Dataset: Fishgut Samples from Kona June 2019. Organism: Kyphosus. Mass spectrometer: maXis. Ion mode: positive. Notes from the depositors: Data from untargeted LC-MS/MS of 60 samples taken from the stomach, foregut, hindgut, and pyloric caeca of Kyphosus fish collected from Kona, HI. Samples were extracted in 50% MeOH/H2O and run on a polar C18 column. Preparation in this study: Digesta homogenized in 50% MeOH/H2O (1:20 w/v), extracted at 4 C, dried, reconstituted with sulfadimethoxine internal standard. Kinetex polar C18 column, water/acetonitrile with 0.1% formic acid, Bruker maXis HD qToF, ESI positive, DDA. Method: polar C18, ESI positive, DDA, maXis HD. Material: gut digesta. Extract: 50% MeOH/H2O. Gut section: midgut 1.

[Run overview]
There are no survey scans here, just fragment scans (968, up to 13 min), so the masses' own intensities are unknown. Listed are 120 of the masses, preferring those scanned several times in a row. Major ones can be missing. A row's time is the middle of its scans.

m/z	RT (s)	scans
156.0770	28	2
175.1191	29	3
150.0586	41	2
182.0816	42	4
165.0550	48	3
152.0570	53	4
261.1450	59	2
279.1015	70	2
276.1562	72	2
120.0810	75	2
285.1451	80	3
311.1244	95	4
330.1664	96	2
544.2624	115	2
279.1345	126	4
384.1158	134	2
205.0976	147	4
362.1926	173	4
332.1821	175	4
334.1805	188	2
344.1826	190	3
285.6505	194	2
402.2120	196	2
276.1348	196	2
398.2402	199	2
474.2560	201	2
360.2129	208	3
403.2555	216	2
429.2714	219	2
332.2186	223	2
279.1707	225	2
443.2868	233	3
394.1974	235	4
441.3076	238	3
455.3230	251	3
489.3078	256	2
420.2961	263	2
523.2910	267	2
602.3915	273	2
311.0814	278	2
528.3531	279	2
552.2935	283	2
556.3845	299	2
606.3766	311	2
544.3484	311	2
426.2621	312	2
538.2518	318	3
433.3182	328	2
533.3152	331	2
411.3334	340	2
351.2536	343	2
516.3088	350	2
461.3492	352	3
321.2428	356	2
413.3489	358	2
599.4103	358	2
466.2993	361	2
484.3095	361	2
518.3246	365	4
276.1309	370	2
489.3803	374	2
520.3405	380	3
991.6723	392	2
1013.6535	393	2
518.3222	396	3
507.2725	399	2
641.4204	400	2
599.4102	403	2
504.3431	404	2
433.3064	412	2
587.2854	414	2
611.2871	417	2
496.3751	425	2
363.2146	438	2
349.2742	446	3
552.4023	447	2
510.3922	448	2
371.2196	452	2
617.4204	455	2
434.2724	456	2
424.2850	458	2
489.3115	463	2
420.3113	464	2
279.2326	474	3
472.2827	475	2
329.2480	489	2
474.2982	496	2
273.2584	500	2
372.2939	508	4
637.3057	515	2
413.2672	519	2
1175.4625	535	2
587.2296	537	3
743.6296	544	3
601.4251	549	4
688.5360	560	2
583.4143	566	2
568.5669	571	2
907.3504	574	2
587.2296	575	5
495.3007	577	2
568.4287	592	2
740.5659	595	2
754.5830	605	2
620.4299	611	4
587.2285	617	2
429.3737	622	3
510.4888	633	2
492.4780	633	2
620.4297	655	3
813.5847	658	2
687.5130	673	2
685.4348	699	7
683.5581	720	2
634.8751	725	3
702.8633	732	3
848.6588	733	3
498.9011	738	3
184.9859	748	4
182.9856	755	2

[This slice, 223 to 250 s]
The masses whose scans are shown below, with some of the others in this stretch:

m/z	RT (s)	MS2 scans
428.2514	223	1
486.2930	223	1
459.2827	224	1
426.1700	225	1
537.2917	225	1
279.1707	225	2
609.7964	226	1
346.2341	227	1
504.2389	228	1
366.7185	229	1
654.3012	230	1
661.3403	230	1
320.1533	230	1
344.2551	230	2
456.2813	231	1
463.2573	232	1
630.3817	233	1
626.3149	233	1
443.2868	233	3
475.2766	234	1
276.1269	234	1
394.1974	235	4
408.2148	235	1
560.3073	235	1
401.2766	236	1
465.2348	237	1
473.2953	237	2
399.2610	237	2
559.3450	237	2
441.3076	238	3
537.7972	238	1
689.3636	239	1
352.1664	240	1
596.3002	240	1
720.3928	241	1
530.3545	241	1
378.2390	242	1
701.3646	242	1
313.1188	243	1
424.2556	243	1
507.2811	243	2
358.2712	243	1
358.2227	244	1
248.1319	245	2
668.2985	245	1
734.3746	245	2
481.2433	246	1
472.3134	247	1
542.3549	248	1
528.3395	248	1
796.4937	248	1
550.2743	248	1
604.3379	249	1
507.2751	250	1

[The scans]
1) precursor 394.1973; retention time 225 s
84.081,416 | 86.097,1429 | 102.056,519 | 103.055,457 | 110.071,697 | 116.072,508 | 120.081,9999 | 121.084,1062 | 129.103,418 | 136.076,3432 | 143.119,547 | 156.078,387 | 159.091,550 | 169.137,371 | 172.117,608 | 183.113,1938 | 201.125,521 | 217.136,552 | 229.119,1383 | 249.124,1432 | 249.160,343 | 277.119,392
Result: C19H28N3O6+; most likely C19H27N3O6 as [M+H]+. No structure assigned. Confidence 0.86.
Ranked candidates for C19H27N3O6 [M+H]+:
- 0.15 Phe-Glu-Val, CC(C)C(NC(=O)C(CCC(=O)O)NC(=O)C(N)Cc1ccccc1)C(=O)O
- 0.06 Glu-Phe-Val, CC(C)C(NC(=O)C(Cc1ccccc1)NC(=O)C(N)CCC(=O)O)C(=O)O
- 0.79 other
Annotated peaks:
- 84.081 = C5H10N+
- 86.097 = C5H12N+
- 102.056 = C4H8NO2+
- 103.055 = C8H7+
- 110.071 = C5H8N3+
- 116.072 = C5H10NO2+
- 120.081 = C8H10N+
- 129.103 = C6H13N2O+
- 136.076 = C8H10NO+
- 143.119 = C7H15N2O+
- 183.113 = C9H15N2O2+
- 229.119 = C10H17N2O4+ loss of C9H11NO2
- 249.124 = C13H17N2O3+ loss of C6H11NO3

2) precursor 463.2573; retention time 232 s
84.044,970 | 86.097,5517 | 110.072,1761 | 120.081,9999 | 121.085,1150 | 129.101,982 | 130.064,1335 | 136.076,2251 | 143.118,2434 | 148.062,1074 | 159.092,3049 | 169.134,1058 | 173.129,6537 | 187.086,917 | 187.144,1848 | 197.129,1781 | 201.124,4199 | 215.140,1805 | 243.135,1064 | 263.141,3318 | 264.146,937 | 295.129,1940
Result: C23H35N4O6+; most likely C23H34N4O6 as [M+H]+. No structure assigned. Confidence 0.76.
Ranked candidates for C23H34N4O6 [M+H]+:
- 0.06 CCC(C)C(NC(=O)C(N)CO)C(=O)N1CCCC1C(=O)NC(Cc1ccccc1)C(=O)O (in silico)
- 0.05 CC(C)CC(NC(=O)C(N)CO)C(=O)N1CCCC1C(=O)NC(Cc1ccccc1)C(=O)O (in silico)
- 0.89 other
Annotated peaks:
- 84.044 = C4H6NO+
- 86.097 = C5H12N+
- 110.072 = C5H8N3+
- 120.081 = C8H10N+
- 136.076 = C8H10NO+
- 143.118 = C7H15N2O+
- 148.062 = C5H10NO4+
- 159.092 = C10H11N2+
- 169.134 = C9H17N2O+
- 173.129 = C8H17N2O2+
- 187.086 = C11H11N2O+
- 187.144 = C9H19N2O2+
- 197.129 = C10H17N2O2+
- 201.124 = C9H17N2O3+
- 215.140 = C10H19N2O3+
- 243.135 = C11H19N2O4+
- 295.129 = C14H19N2O5+ loss of C9H16N2O

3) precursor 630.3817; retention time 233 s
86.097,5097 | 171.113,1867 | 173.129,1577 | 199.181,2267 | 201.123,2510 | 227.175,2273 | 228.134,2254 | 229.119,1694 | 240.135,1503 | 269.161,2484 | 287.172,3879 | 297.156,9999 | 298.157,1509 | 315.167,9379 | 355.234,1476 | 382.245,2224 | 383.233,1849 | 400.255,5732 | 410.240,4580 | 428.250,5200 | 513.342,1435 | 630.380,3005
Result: C28H52N7O9+; most likely C28H51N7O9 as [M+H]+. No structure assigned. Confidence 0.97.
Annotated peaks:
- 86.097 = C5H12N+
- 171.113 = C8H15N2O2+
- 173.129 = C8H17N2O2+
- 199.181 = C11H23N2O+
- 201.123 = C9H17N2O3+
- 227.175 = C12H23N2O2+
- 228.134 = C10H18N3O3+
- 229.119 = C10H17N2O4+
- 240.135 = C11H18N3O3+
- 287.172 = C12H23N4O4+
- 297.156 = C13H21N4O4+
- 428.250 = C19H34N5O6+
- 630.380 = precursor

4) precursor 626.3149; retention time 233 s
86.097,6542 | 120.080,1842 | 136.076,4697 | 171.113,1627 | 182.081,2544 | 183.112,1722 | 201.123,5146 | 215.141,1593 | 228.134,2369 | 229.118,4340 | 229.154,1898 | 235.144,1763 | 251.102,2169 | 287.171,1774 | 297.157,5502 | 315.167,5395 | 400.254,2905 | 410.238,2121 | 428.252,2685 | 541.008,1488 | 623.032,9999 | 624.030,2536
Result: Low-mass fragments fit 171.113 C8H15N2O2+, 136.076 C8H10NO+, 120.080 C8H10N+, 86.097 C5H12N+. Commonly read as 136.076 (tyrosine immonium), 120.080 (phenylalanine immonium), 86.097 (leucine or isoleucine immonium), though other structures fit.

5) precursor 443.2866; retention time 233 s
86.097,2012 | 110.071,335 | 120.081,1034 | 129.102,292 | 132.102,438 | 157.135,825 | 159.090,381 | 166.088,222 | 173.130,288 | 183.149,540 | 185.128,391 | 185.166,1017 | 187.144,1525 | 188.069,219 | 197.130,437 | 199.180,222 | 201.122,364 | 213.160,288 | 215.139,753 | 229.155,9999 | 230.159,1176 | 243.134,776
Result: C21H39N4O6+; most likely C21H38N4O6 as [M+H]+. No structure assigned. Confidence 0.95.
Annotated peaks:
- 86.097 = C5H12N+
- 120.081 = C8H10N+
- 132.102 = C6H14NO2+
- 157.135 = C8H17N2O+
- 183.149 = C10H19N2O+
- 185.166 = C10H21N2O+
- 187.144 = C9H19N2O2+
- 197.130 = C10H17N2O2+
- 215.139 = C10H19N2O3+
- 229.155 = C11H21N2O3+
- 243.134 = C11H19N2O4+

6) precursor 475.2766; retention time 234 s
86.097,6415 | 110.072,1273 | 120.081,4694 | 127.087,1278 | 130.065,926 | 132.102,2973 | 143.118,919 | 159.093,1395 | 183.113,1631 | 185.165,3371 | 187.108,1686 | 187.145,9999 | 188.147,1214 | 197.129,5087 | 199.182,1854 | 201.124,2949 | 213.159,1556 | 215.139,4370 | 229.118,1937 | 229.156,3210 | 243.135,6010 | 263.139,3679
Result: C21H39N4O8+; most likely C21H38N4O8 as [M+H]+. No structure assigned. Confidence 0.96.
Annotated peaks:
- 86.097 = C5H12N+
- 110.072 = C5H8N3+
- 120.081 = C8H10N+
- 127.087 = C6H11N2O+
- 130.065 = C9H8N+
- 132.102 = C6H14NO2+
- 143.118 = C7H15N2O+
- 159.093 = C10H11N2+
- 183.113 = C9H15N2O2+
- 185.165 = C10H21N2O+
- 187.108 = C8H15N2O3+
- 187.145 = C9H19N2O2+
- 197.129 = C10H17N2O2+
- 201.124 = C9H17N2O3+
- 213.159 = C11H21N2O2+
- 215.139 = C10H19N2O3+
- 229.156 = C11H21N2O3+
- 243.135 = C11H19N2O4+

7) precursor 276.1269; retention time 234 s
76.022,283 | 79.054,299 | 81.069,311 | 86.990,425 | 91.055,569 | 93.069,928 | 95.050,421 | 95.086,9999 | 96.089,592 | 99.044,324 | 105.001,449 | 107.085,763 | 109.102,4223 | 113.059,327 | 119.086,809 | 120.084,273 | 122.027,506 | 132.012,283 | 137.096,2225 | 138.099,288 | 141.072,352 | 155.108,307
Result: Composition C12H22NO4S+; not identified further. Confidence 0.99. Likely class: Carboxylic acids and derivatives.
Annotated peaks:
- 86.990 = C3H3OS+ loss of C9H19NO3
- 91.055 = C7H7+
- 93.069 = C7H9+ loss of C5H13NO4S
- 95.050 = C6H7O+ loss of C6H15NO3S
- 95.086 = C7H11+ loss of C5H11NO4S
- 105.001 = C3H5O2S+ loss of C9H17NO2
- 107.085 = C8H11+ loss of C4H11NO4S
- 109.102 = C8H13+ loss of C4H9NO4S
- 119.086 = C9H11+
- 122.027 = C3H8NO2S+ loss of C9H14O2
- 137.096 = C9H13O+ loss of C3H9NO3S

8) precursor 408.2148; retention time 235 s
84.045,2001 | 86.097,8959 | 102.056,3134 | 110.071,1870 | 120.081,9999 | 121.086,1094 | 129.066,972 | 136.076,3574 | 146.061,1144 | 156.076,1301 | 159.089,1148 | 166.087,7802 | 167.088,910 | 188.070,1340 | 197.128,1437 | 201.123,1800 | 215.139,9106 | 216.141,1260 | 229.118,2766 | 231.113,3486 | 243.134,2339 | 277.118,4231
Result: C20H30N3O6+; most likely C20H29N3O6 as [M+H]+. No structure assigned. Confidence 0.97.
Ranked candidates for C20H29N3O6 [M+H]+:
- 0.17 Ile-Glu-Phe, CCC(C)C(N)C(=O)NC(CCC(=O)O)C(=O)NC(Cc1ccccc1)C(=O)O
- 0.13 Leu-Glu-Phe, CC(C)CC(N)C(=O)NC(CCC(=O)O)C(=O)NC(Cc1ccccc1)C(=O)O
- 0.70 other
Annotated peaks:
- 84.045 = C4H6NO+
- 86.097 = C5H12N+
- 102.056 = C4H8NO2+
- 110.071 = C5H8N3+
- 120.081 = C8H10N+
- 129.066 = C5H9N2O2+
- 136.076 = C8H10NO+
- 146.061 = C9H8NO+
- 156.076 = C6H10N3O2+
- 166.087 = C9H12NO2+
- 188.070 = C11H10NO2+
- 197.128 = C10H17N2O2+
- 201.123 = C9H17N2O3+
- 215.139 = C10H19N2O3+ loss of C10H11NO3
- 229.118 = C10H17N2O4+ loss of C10H13NO2
- 231.113 = C13H15N2O2+ loss of C7H15NO4
- 243.134 = C11H19N2O4+ loss of C9H11NO2
- 277.118 = C14H17N2O4+ loss of C6H13NO2

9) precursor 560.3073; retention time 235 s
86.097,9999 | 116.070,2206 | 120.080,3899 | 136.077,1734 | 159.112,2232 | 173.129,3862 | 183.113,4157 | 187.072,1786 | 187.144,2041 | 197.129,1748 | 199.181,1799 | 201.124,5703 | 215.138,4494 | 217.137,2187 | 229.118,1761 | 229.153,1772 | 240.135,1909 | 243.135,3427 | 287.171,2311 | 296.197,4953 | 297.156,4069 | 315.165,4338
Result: Low-mass fragments fit 173.129 C8H17N2O2+, 116.070 C5H10NO2+, 86.097 C5H12N+. Commonly read as 86.097 (leucine or isoleucine immonium), though other structures fit.

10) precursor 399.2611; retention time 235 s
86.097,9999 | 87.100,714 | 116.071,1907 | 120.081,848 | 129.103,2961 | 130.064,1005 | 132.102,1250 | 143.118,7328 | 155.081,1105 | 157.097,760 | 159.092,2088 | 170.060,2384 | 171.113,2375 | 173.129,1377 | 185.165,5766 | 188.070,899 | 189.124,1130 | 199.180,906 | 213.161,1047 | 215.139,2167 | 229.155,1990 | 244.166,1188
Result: C19H35N4O5+; most likely C19H34N4O5 as [M+H]+. No structure assigned. Confidence 0.95.
Ranked candidates for C19H34N4O5 [M+H]+:
- 0.12 CCC(C)C(NC(=O)C1CCCN1C(=O)C(NC(=O)C(C)N)C(C)C)C(=O)O
- 0.88 other
Annotated peaks:
- 86.097 = C5H12N+
- 116.071 = C5H10NO2+
- 120.081 = C8H10N+
- 129.103 = C6H13N2O+
- 132.102 = C6H14NO2+
- 143.118 = C7H15N2O+
- 155.081 = C7H11N2O2+
- 157.097 = C7H13N2O2+
- 159.092 = C10H11N2+
- 170.060 = C11H8NO+
- 171.113 = C8H15N2O2+
- 173.129 = C8H17N2O2+
- 185.165 = C10H21N2O+
- 189.124 = C8H17N2O3+
- 199.180 = C11H23N2O+
- 213.161 = C11H21N2O2+ loss of C8H14N2O3
- 215.139 = C10H19N2O3+ loss of C9H16N2O2
- 229.155 = C11H21N2O3+ loss of C8H14N2O2
- 244.166 = C11H22N3O3+ loss of C8H13NO2

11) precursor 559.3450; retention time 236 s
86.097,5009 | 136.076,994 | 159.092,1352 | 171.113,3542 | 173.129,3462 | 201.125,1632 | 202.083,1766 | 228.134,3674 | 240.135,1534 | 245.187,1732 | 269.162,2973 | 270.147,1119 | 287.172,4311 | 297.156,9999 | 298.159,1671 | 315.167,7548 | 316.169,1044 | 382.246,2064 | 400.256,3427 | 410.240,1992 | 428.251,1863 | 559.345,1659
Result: C25H47N6O8+; most likely C25H46N6O8 as [M+H]+. No structure assigned. Confidence 0.96.
Annotated peaks:
- 86.097 = C5H12N+
- 136.076 = C8H10NO+
- 159.092 = C10H11N2+
- 171.113 = C8H15N2O2+
- 173.129 = C8H17N2O2+
- 201.125 = C9H17N2O3+
- 202.083 = C7H12N3O4+
- 228.134 = C10H18N3O3+
- 240.135 = C11H18N3O3+
- 245.187 = C12H25N2O3+
- 269.162 = C12H21N4O3+
- 287.172 = C12H23N4O4+
- 297.156 = C13H21N4O4+
- 315.167 = C13H23N4O5+
- 382.246 = C18H32N5O4+ loss of C7H15NO4
- 400.256 = C18H34N5O5+ loss of C7H13NO3
- 410.240 = C19H32N5O5+ loss of C6H15NO3
- 428.251 = C19H34N5O6+ loss of C6H13NO2
- 559.345 = precursor

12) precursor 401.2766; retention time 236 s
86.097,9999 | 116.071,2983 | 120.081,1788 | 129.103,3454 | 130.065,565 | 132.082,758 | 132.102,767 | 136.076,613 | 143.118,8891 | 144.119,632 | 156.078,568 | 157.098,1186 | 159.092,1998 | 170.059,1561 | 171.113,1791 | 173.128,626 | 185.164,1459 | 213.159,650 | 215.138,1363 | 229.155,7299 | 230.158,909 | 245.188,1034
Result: C19H37N4O5+; most likely C19H36N4O5 as [M+H]+. No structure assigned. Confidence 0.90.
Annotated peaks:
- 86.097 = C5H12N+
- 116.071 = C5H10NO2+
- 120.081 = C8H10N+
- 129.103 = C6H13N2O+
- 130.065 = C9H8N+
- 132.082 = C9H10N+
- 132.102 = C6H14NO2+
- 136.076 = C8H10NO+
- 143.118 = C7H15N2O+
- 157.098 = C7H13N2O2+
- 159.092 = C10H11N2+
- 170.059 = C9H6N4+•
- 171.113 = C8H15N2O2+
- 173.128 = C8H17N2O2+
- 213.159 = C11H21N2O2+ loss of C8H16N2O3
- 229.155 = C11H21N2O3+ loss of C8H16N2O2

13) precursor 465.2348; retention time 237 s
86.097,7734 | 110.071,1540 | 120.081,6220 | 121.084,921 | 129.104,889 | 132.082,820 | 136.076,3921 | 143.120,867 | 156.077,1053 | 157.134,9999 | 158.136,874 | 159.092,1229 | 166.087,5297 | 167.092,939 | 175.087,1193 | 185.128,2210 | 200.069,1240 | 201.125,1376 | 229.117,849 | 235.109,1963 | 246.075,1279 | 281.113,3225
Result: C22H33N4O7+; most likely C22H32N4O7 as [M+H]+. No structure assigned. Confidence 0.98.
Ranked candidates for C22H32N4O7 [M+H]+:
- 0.13 CC(C)CC(NC(=O)C(C)N)C(=O)NC(CC(=O)O)C(=O)NC(Cc1ccccc1)C(=O)O (in silico)
- 0.03 CCC(C)C(NC(=O)C(C)N)C(=O)NC(CC(=O)O)C(=O)NC(Cc1ccccc1)C(=O)O (in silico)
- 0.84 other
Annotated peaks:
- 86.097 = C5H12N+
- 110.071 = C5H8N3+
- 120.081 = C8H10N+
- 132.082 = C9H10N+
- 136.076 = C8H10NO+
- 156.077 = C6H10N3O2+
- 157.134 = C8H17N2O+
- 159.092 = C10H11N2+
- 166.087 = C9H12NO2+
- 175.087 = C10H11N2O+
- 185.128 = C9H17N2O2+
- 200.069 = C10H8N4O+•
- 235.109 = C12H15N2O3+
- 246.075 = C11H10N4O3+•
- 281.113 = C13H17N2O5+ loss of C9H16N2O2

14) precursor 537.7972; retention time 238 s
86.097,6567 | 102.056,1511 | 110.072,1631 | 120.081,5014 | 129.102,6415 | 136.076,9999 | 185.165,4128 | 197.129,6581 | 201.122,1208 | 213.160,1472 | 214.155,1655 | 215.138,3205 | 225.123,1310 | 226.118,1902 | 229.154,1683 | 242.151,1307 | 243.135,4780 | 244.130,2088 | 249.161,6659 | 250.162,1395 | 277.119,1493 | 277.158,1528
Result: Low-mass fragments fit 136.076 C8H10NO+, 129.102 C6H13N2O+, 120.081 C8H10N+, 110.072 C5H8N3+, 102.056 C4H8NO2+, 86.097 C5H12N+. Commonly read as 136.076 (tyrosine immonium), 120.081 (phenylalanine immonium), 110.072 (histidine immonium), though other structures fit.

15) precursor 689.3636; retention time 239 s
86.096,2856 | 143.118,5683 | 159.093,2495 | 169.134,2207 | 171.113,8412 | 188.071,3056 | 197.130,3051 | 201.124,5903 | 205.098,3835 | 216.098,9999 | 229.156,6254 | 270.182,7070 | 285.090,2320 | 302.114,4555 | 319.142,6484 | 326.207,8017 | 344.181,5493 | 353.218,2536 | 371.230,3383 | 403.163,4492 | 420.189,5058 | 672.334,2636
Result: C32H49N8O9+; most likely C32H48N8O9 as [M+H]+. No structure assigned. Confidence 0.97.
Annotated peaks:
- 86.096 = C5H12N+
- 143.118 = C7H15N2O+
- 159.093 = C10H11N2+
- 169.134 = C9H17N2O+
- 171.113 = C8H15N2O2+
- 188.071 = C11H10NO2+
- 201.124 = C9H17N2O3+
- 205.098 = C11H13N2O2+
- 216.098 = C8H14N3O4+
- 229.156 = C11H21N2O3+
- 270.182 = C13H24N3O3+
- 302.114 = C15H16N3O4+
- 326.207 = C16H28N3O4+
- 344.181 = C15H26N3O6+
- 403.163 = C19H23N4O6+
- 420.189 = C19H26N5O6+
- 672.334 = C32H46N7O9+ loss of NH3

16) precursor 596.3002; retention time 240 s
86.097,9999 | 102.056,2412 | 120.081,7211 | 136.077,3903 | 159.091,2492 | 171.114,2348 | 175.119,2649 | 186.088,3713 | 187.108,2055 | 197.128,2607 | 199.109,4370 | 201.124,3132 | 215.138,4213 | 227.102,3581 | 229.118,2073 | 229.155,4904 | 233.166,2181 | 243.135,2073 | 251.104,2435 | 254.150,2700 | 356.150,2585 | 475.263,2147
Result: Low-mass fragments fit 120.081 C8H10N+, 86.097 C5H12N+. Commonly read as 120.081 (phenylalanine immonium), 86.097 (leucine or isoleucine immonium), though other structures fit.

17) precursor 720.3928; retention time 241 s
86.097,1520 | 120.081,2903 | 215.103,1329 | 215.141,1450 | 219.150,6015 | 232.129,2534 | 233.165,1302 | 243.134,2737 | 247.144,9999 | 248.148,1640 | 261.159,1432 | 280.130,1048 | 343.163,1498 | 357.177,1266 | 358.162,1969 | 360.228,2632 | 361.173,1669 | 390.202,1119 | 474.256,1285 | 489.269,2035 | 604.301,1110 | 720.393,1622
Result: Best ion formula, uncertain: C34H54N7O10+. Confidence 0.52.
Annotated peaks:
- 86.097 = C5H12N+
- 120.081 = C8H10N+
- 215.103 = C9H15N2O4+
- 219.150 = C13H19N2O+
- 232.129 = C9H18N3O4+
- 233.165 = C14H21N2O+
- 243.134 = C11H19N2O4+
- 247.144 = C14H19N2O2+
- 280.130 = C13H18N3O4+
- 343.163 = C14H23N4O6+
- 360.228 = C20H30N3O3+
- 361.173 = C14H25N4O7+
- 390.202 = C20H28N3O5+
- 474.256 = C20H36N5O8+
- 720.393 = precursor

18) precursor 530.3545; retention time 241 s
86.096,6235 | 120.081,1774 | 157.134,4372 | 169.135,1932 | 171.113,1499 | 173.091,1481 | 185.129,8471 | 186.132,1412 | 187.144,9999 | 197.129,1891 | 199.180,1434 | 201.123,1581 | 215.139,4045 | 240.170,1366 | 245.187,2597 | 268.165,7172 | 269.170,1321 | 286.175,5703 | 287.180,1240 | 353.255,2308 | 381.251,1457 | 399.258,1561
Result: C25H48N5O7+; most likely C25H47N5O7 as [M+H]+. No structure assigned. Confidence 0.94.
Annotated peaks:
- 86.096 = C5H12N+
- 120.081 = C8H10N+
- 157.134 = C8H17N2O+
- 171.113 = C8H15N2O2+
- 185.129 = C9H17N2O2+
- 187.144 = C9H19N2O2+
- 197.129 = C10H17N2O2+
- 201.123 = C9H17N2O3+
- 215.139 = C10H19N2O3+
- 240.170 = C12H22N3O2+
- 245.187 = C12H25N2O3+
- 268.165 = C13H22N3O3+
- 381.251 = C19H33N4O4+ loss of C6H15NO3

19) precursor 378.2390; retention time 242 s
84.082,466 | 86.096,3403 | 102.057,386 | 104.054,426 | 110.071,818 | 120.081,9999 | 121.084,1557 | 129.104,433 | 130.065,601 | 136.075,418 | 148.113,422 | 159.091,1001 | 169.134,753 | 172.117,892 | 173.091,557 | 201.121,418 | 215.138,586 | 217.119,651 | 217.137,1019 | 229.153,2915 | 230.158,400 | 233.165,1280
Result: Tentatively Phe-Leu-Val, CC(C)CC(NC(=O)C(N)Cc1ccccc1)C(=O)NC(C(=O)O)C(C)C or a related isomer (C20H31N3O4, [M+H]+). Confidence 0.52.
Annotated peaks:
- 84.082 = C5H10N+
- 86.096 = C5H12N+
- 110.071 = C5H8N3+
- 120.081 = C8H10N+
- 130.065 = C9H8N+
- 136.075 = C8H10NO+
- 148.113 = C10H14N+
- 159.091 = C10H11N2+
- 169.134 = C9H17N2O+
- 215.138 = C10H19N2O3+ loss of C10H13NO
- 217.119 = C9H17N2O4+ loss of C11H15N
- 233.165 = C14H21N2O+ loss of C6H11NO3

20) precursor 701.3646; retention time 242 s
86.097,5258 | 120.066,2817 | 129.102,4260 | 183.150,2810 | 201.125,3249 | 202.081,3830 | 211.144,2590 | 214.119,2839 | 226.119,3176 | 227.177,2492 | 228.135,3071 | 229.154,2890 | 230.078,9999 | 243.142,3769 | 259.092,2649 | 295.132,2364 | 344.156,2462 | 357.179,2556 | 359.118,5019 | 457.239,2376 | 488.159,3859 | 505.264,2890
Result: Low-mass fragments fit 120.066 C4H10NO3+, 86.097 C5H12N+.

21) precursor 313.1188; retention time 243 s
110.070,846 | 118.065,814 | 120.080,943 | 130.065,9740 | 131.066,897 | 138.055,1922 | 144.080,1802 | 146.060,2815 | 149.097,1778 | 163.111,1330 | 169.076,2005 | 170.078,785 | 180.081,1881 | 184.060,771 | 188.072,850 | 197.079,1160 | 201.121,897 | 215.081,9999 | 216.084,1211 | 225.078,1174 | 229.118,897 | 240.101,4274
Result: C17H17N2O4+; most likely C17H16N2O4 as [M+H]+. No structure assigned. Confidence 0.92.
Annotated peaks:
- 118.065 = C8H8N+ loss of C9H9NO4
- 120.080 = C8H10N+ loss of C9H7NO4
- 130.065 = C9H8N+ loss of C8H9NO4
- 138.055 = C7H8NO2+ loss of C10H9NO2
- 146.060 = C9H8NO+ loss of C8H9NO3
- 149.097 = C10H13O+ loss of C7H4N2O3
- 169.076 = C11H9N2+ loss of C6H8O4
- 180.081 = C13H10N+ loss of C4H7NO4
- 184.060 = C8H10NO4+ loss of C9H7N
- 215.081 = C12H11N2O2+ loss of C5H6O2
- 240.101 = C15H14NO2+ loss of C2H3NO2

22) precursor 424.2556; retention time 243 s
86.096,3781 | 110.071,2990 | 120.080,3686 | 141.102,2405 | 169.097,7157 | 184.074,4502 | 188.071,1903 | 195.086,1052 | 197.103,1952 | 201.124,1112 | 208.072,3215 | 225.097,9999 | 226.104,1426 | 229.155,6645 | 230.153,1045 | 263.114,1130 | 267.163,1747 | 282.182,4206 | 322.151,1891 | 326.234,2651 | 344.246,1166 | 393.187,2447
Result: Low-mass fragments fit 169.097 C8H13N2O2+, 86.096 C5H12N+.

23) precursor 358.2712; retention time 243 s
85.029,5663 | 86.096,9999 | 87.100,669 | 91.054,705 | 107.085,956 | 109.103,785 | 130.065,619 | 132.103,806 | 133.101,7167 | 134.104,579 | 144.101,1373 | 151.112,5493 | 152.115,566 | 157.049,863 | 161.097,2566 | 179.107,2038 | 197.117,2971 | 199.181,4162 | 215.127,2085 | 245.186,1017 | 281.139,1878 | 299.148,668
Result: C18H36N3O4+; most likely C18H35N3O4 as [M+H]+. No structure assigned. A better scan would help confirm this. Confidence 0.82.
Ranked candidates for C18H35N3O4 [M+H]+:
- 0.10 Leu-leu-leu, CC(C)CC(N)C(=O)NC(CC(C)C)C(=O)NC(CC(C)C)C(=O)O
- 0.03 Leu-Leu-Ile, CCC(C)C(NC(=O)C(CC(C)C)NC(=O)C(N)CC(C)C)C(=O)O
- 0.03 Ile-Ile-Ile, CCC(C)C(N)C(=O)NC(C(=O)NC(C(=O)O)C(C)CC)C(C)CC
- 0.84 other
Annotated peaks:
- 85.029 = C4H5O2+
- 86.096 = C5H12N+
- 91.054 = C7H7+
- 107.085 = C8H11+
- 130.065 = C9H8N+
- 132.103 = C6H14NO2+
- 133.101 = C10H13+
- 151.112 = C10H15O+
- 157.049 = C7H9O4+
- 161.097 = C11H13O+
- 179.107 = C11H15O2+
- 197.117 = C11H17O3+ loss of C7H19N3O
- 199.181 = C11H23N2O+ loss of C7H13NO3
- 245.186 = C12H25N2O3+ loss of C6H11NO

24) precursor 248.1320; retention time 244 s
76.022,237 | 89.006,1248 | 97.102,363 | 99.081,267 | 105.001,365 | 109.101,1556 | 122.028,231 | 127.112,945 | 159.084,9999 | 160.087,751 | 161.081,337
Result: Composition C11H22NO3S+; not identified further. Confidence 0.97.
Annotated peaks:
- 89.006 = C3H5OS+ loss of C8H17NO2
- 109.101 = C8H13+ loss of C3H9NO3S
- 127.112 = C8H15O+ loss of C3H7NO2S
- 159.084 = C8H15OS+ loss of C3H7NO2

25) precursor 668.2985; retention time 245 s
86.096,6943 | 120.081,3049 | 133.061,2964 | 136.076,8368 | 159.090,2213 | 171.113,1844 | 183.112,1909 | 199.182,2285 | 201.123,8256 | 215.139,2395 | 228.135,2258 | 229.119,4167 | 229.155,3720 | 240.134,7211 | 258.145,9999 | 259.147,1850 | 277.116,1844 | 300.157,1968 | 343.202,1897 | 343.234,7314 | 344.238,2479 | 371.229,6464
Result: Low-mass fragments fit 136.076 C8H10NO+, 120.081 C8H10N+, 86.096 C5H12N+. Commonly read as 136.076 (tyrosine immonium), 120.081 (phenylalanine immonium), 86.096 (leucine or isoleucine immonium), though other structures fit.

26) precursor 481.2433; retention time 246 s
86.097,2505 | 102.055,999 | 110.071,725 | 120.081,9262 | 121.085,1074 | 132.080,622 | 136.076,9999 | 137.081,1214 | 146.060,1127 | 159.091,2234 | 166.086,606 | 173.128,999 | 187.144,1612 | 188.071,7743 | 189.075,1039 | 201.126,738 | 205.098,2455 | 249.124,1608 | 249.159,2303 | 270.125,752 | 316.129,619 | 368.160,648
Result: Low-mass fragments fit 136.076 C8H10NO+, 120.081 C8H10N+, 110.071 C5H8N3+, 102.055 C4H8NO2+, 86.097 C5H12N+. Commonly read as 136.076 (tyrosine immonium), 120.081 (phenylalanine immonium), 86.097 (leucine or isoleucine immonium), though other structures fit.

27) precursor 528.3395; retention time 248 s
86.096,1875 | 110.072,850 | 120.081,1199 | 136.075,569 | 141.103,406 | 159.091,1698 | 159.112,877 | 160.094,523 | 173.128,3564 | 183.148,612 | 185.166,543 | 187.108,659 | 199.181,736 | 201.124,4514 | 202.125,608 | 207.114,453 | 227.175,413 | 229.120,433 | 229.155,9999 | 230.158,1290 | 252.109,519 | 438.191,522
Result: C25H46N5O7+; most likely C25H45N5O7 as [M+H]+. No structure assigned. Confidence 0.95.
Annotated peaks:
- 86.096 = C5H12N+
- 110.072 = C5H8N3+
- 120.081 = C8H10N+
- 136.075 = C8H10NO+
- 141.103 = C7H13N2O+
- 159.091 = C10H11N2+
- 173.128 = C8H17N2O2+
- 187.108 = C8H15N2O3+
- 199.181 = C11H23N2O+
- 201.124 = C9H17N2O3+
- 207.114 = C11H15N2O2+
- 227.175 = C12H23N2O2+
- 229.155 = C11H21N2O3+
- 252.109 = C10H14N5O3+

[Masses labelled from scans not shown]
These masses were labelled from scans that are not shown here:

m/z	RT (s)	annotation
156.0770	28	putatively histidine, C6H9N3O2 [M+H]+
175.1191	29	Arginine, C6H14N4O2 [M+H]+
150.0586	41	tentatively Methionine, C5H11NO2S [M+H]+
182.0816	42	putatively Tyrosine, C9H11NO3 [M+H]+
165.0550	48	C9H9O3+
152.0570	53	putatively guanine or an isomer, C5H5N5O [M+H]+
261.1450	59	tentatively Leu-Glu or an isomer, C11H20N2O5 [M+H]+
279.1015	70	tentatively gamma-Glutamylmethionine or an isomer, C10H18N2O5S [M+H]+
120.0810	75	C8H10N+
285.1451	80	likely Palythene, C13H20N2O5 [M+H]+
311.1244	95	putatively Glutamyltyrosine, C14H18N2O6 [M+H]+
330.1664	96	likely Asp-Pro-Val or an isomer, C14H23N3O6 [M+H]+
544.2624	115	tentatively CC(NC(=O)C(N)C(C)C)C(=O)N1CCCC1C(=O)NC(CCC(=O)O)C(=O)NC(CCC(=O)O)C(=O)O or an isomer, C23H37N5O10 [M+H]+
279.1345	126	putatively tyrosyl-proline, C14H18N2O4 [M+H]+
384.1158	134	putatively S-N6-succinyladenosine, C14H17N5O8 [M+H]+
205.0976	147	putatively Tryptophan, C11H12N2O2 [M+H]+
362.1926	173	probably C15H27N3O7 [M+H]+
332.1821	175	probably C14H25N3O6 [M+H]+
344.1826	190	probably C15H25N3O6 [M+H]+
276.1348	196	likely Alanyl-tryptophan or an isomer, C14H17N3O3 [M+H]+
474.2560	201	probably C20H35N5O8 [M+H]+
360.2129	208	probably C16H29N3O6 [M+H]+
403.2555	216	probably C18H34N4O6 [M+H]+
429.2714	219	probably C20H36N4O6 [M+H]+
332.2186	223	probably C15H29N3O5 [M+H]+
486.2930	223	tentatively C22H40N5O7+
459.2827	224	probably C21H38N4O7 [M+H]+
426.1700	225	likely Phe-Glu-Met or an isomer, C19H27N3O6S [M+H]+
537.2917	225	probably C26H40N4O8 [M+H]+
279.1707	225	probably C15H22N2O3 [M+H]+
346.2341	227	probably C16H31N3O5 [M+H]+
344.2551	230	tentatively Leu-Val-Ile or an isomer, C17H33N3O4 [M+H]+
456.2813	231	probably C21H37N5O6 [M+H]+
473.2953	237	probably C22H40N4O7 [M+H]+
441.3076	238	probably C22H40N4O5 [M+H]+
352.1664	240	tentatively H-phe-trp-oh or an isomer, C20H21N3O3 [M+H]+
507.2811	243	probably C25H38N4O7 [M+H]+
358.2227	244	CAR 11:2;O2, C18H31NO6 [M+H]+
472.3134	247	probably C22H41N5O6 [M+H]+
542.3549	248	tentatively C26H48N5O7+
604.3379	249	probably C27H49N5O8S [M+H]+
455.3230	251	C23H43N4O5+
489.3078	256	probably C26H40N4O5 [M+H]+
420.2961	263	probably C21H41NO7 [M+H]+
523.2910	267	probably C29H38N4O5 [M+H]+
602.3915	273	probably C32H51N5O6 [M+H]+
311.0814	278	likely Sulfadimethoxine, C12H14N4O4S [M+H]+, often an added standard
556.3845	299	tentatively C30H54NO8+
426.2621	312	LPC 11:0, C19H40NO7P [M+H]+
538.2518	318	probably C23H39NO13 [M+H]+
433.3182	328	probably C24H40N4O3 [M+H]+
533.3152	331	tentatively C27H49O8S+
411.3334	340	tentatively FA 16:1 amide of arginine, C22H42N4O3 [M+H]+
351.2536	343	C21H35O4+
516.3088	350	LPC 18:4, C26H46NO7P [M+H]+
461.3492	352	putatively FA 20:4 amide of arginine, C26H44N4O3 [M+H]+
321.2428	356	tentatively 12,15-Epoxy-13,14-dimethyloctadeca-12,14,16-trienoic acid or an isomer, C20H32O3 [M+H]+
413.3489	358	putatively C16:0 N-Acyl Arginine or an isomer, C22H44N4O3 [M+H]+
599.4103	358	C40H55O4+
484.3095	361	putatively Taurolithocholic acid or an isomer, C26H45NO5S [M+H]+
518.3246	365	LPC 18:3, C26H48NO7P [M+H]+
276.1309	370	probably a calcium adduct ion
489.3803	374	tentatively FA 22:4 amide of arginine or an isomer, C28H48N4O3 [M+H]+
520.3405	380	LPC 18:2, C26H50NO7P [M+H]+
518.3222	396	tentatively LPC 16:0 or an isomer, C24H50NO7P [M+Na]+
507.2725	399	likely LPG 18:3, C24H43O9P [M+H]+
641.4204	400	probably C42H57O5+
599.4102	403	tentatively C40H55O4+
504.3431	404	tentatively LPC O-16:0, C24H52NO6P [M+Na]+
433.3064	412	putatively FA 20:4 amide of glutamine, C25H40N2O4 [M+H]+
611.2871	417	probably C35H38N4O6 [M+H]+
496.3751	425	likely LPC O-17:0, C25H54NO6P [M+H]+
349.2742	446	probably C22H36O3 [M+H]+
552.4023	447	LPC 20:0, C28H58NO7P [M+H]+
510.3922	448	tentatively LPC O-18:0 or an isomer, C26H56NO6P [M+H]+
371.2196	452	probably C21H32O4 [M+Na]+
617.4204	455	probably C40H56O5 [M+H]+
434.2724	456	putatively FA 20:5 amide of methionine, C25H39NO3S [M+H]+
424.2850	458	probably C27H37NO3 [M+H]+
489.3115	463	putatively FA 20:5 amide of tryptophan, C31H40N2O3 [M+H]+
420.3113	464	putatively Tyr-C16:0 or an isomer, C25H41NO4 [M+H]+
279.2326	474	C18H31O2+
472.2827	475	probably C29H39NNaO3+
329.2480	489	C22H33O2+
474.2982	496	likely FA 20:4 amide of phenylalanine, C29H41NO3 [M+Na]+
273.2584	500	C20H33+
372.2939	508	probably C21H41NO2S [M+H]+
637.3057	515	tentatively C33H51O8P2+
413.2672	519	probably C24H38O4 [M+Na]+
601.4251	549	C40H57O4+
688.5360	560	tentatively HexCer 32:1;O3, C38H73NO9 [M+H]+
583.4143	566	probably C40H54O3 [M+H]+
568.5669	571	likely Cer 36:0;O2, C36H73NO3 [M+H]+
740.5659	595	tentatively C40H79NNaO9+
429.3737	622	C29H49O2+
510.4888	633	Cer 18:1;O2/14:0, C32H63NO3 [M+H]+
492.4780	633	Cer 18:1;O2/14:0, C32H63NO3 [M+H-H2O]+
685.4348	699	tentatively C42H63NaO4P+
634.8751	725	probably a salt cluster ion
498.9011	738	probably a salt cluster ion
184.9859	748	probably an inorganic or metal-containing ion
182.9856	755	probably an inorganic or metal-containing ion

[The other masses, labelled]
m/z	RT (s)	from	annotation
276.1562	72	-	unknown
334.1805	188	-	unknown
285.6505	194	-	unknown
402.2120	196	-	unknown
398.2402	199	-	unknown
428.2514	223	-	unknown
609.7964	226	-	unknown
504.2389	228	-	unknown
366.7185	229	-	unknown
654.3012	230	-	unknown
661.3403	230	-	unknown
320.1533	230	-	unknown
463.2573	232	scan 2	probably C23H34N4O6 [M+H]+
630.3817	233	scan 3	probably C28H51N7O9 [M+H]+
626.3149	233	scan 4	unknown
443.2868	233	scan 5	probably C21H38N4O6 [M+H]+
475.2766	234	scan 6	probably C21H38N4O8 [M+H]+
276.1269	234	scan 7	C12H22NO4S+
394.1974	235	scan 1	probably C19H27N3O6 [M+H]+
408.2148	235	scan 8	probably C20H29N3O6 [M+H]+
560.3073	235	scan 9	unknown
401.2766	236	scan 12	probably C19H36N4O5 [M+H]+
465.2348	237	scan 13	probably C22H32N4O7 [M+H]+
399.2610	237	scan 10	probably C19H34N4O5 [M+H]+
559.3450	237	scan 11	probably C25H46N6O8 [M+H]+
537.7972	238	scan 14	unknown
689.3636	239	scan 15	probably C32H48N8O9 [M+H]+
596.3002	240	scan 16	unknown
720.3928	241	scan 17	tentatively C34H54N7O10+
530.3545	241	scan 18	probably C25H47N5O7 [M+H]+
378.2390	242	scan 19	tentatively Phe-Leu-Val or an isomer, C20H31N3O4 [M+H]+
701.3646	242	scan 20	unknown
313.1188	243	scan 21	probably C17H16N2O4 [M+H]+
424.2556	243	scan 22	unknown
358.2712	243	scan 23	probably C18H35N3O4 [M+H]+
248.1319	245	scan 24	C11H22NO3S+
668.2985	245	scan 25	unknown
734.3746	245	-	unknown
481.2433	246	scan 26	unknown
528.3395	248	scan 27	probably C25H45N5O7 [M+H]+
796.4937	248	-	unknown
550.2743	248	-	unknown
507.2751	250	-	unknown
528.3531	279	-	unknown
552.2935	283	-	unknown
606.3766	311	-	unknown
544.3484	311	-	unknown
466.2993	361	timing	probably [M+H-H2O]+ of the molecule that gives 484.3095 (putatively Taurolithocholic acid or an isomer)
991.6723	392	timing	probably [2M+H]+ of the molecule that gives 518.3222 (tentatively LPC 16:0 or an isomer)
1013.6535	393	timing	probably [2M+Na]+ of the molecule that gives 518.3222 (tentatively LPC 16:0 or an isomer)
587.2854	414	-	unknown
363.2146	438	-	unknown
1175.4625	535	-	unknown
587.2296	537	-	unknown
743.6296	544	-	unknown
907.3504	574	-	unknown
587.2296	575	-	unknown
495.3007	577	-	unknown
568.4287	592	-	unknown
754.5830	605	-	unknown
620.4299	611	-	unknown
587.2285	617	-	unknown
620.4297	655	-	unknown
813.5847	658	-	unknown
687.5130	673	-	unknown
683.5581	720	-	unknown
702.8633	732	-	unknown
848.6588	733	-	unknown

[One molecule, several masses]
- At 361 s, 2 masses probably come from one molecule, putatively Taurolithocholic acid or an isomer (C26H45NO5S): 484.3095 [M+H]+ and 466.2993 [M+H-H2O]+.
- At 396 s, 3 masses probably come from one molecule, tentatively LPC 16:0 or an isomer (C24H50NO7P): 518.3222 [M+Na]+, 991.6723 [2M+H]+ and 1013.6535 [2M+Na]+.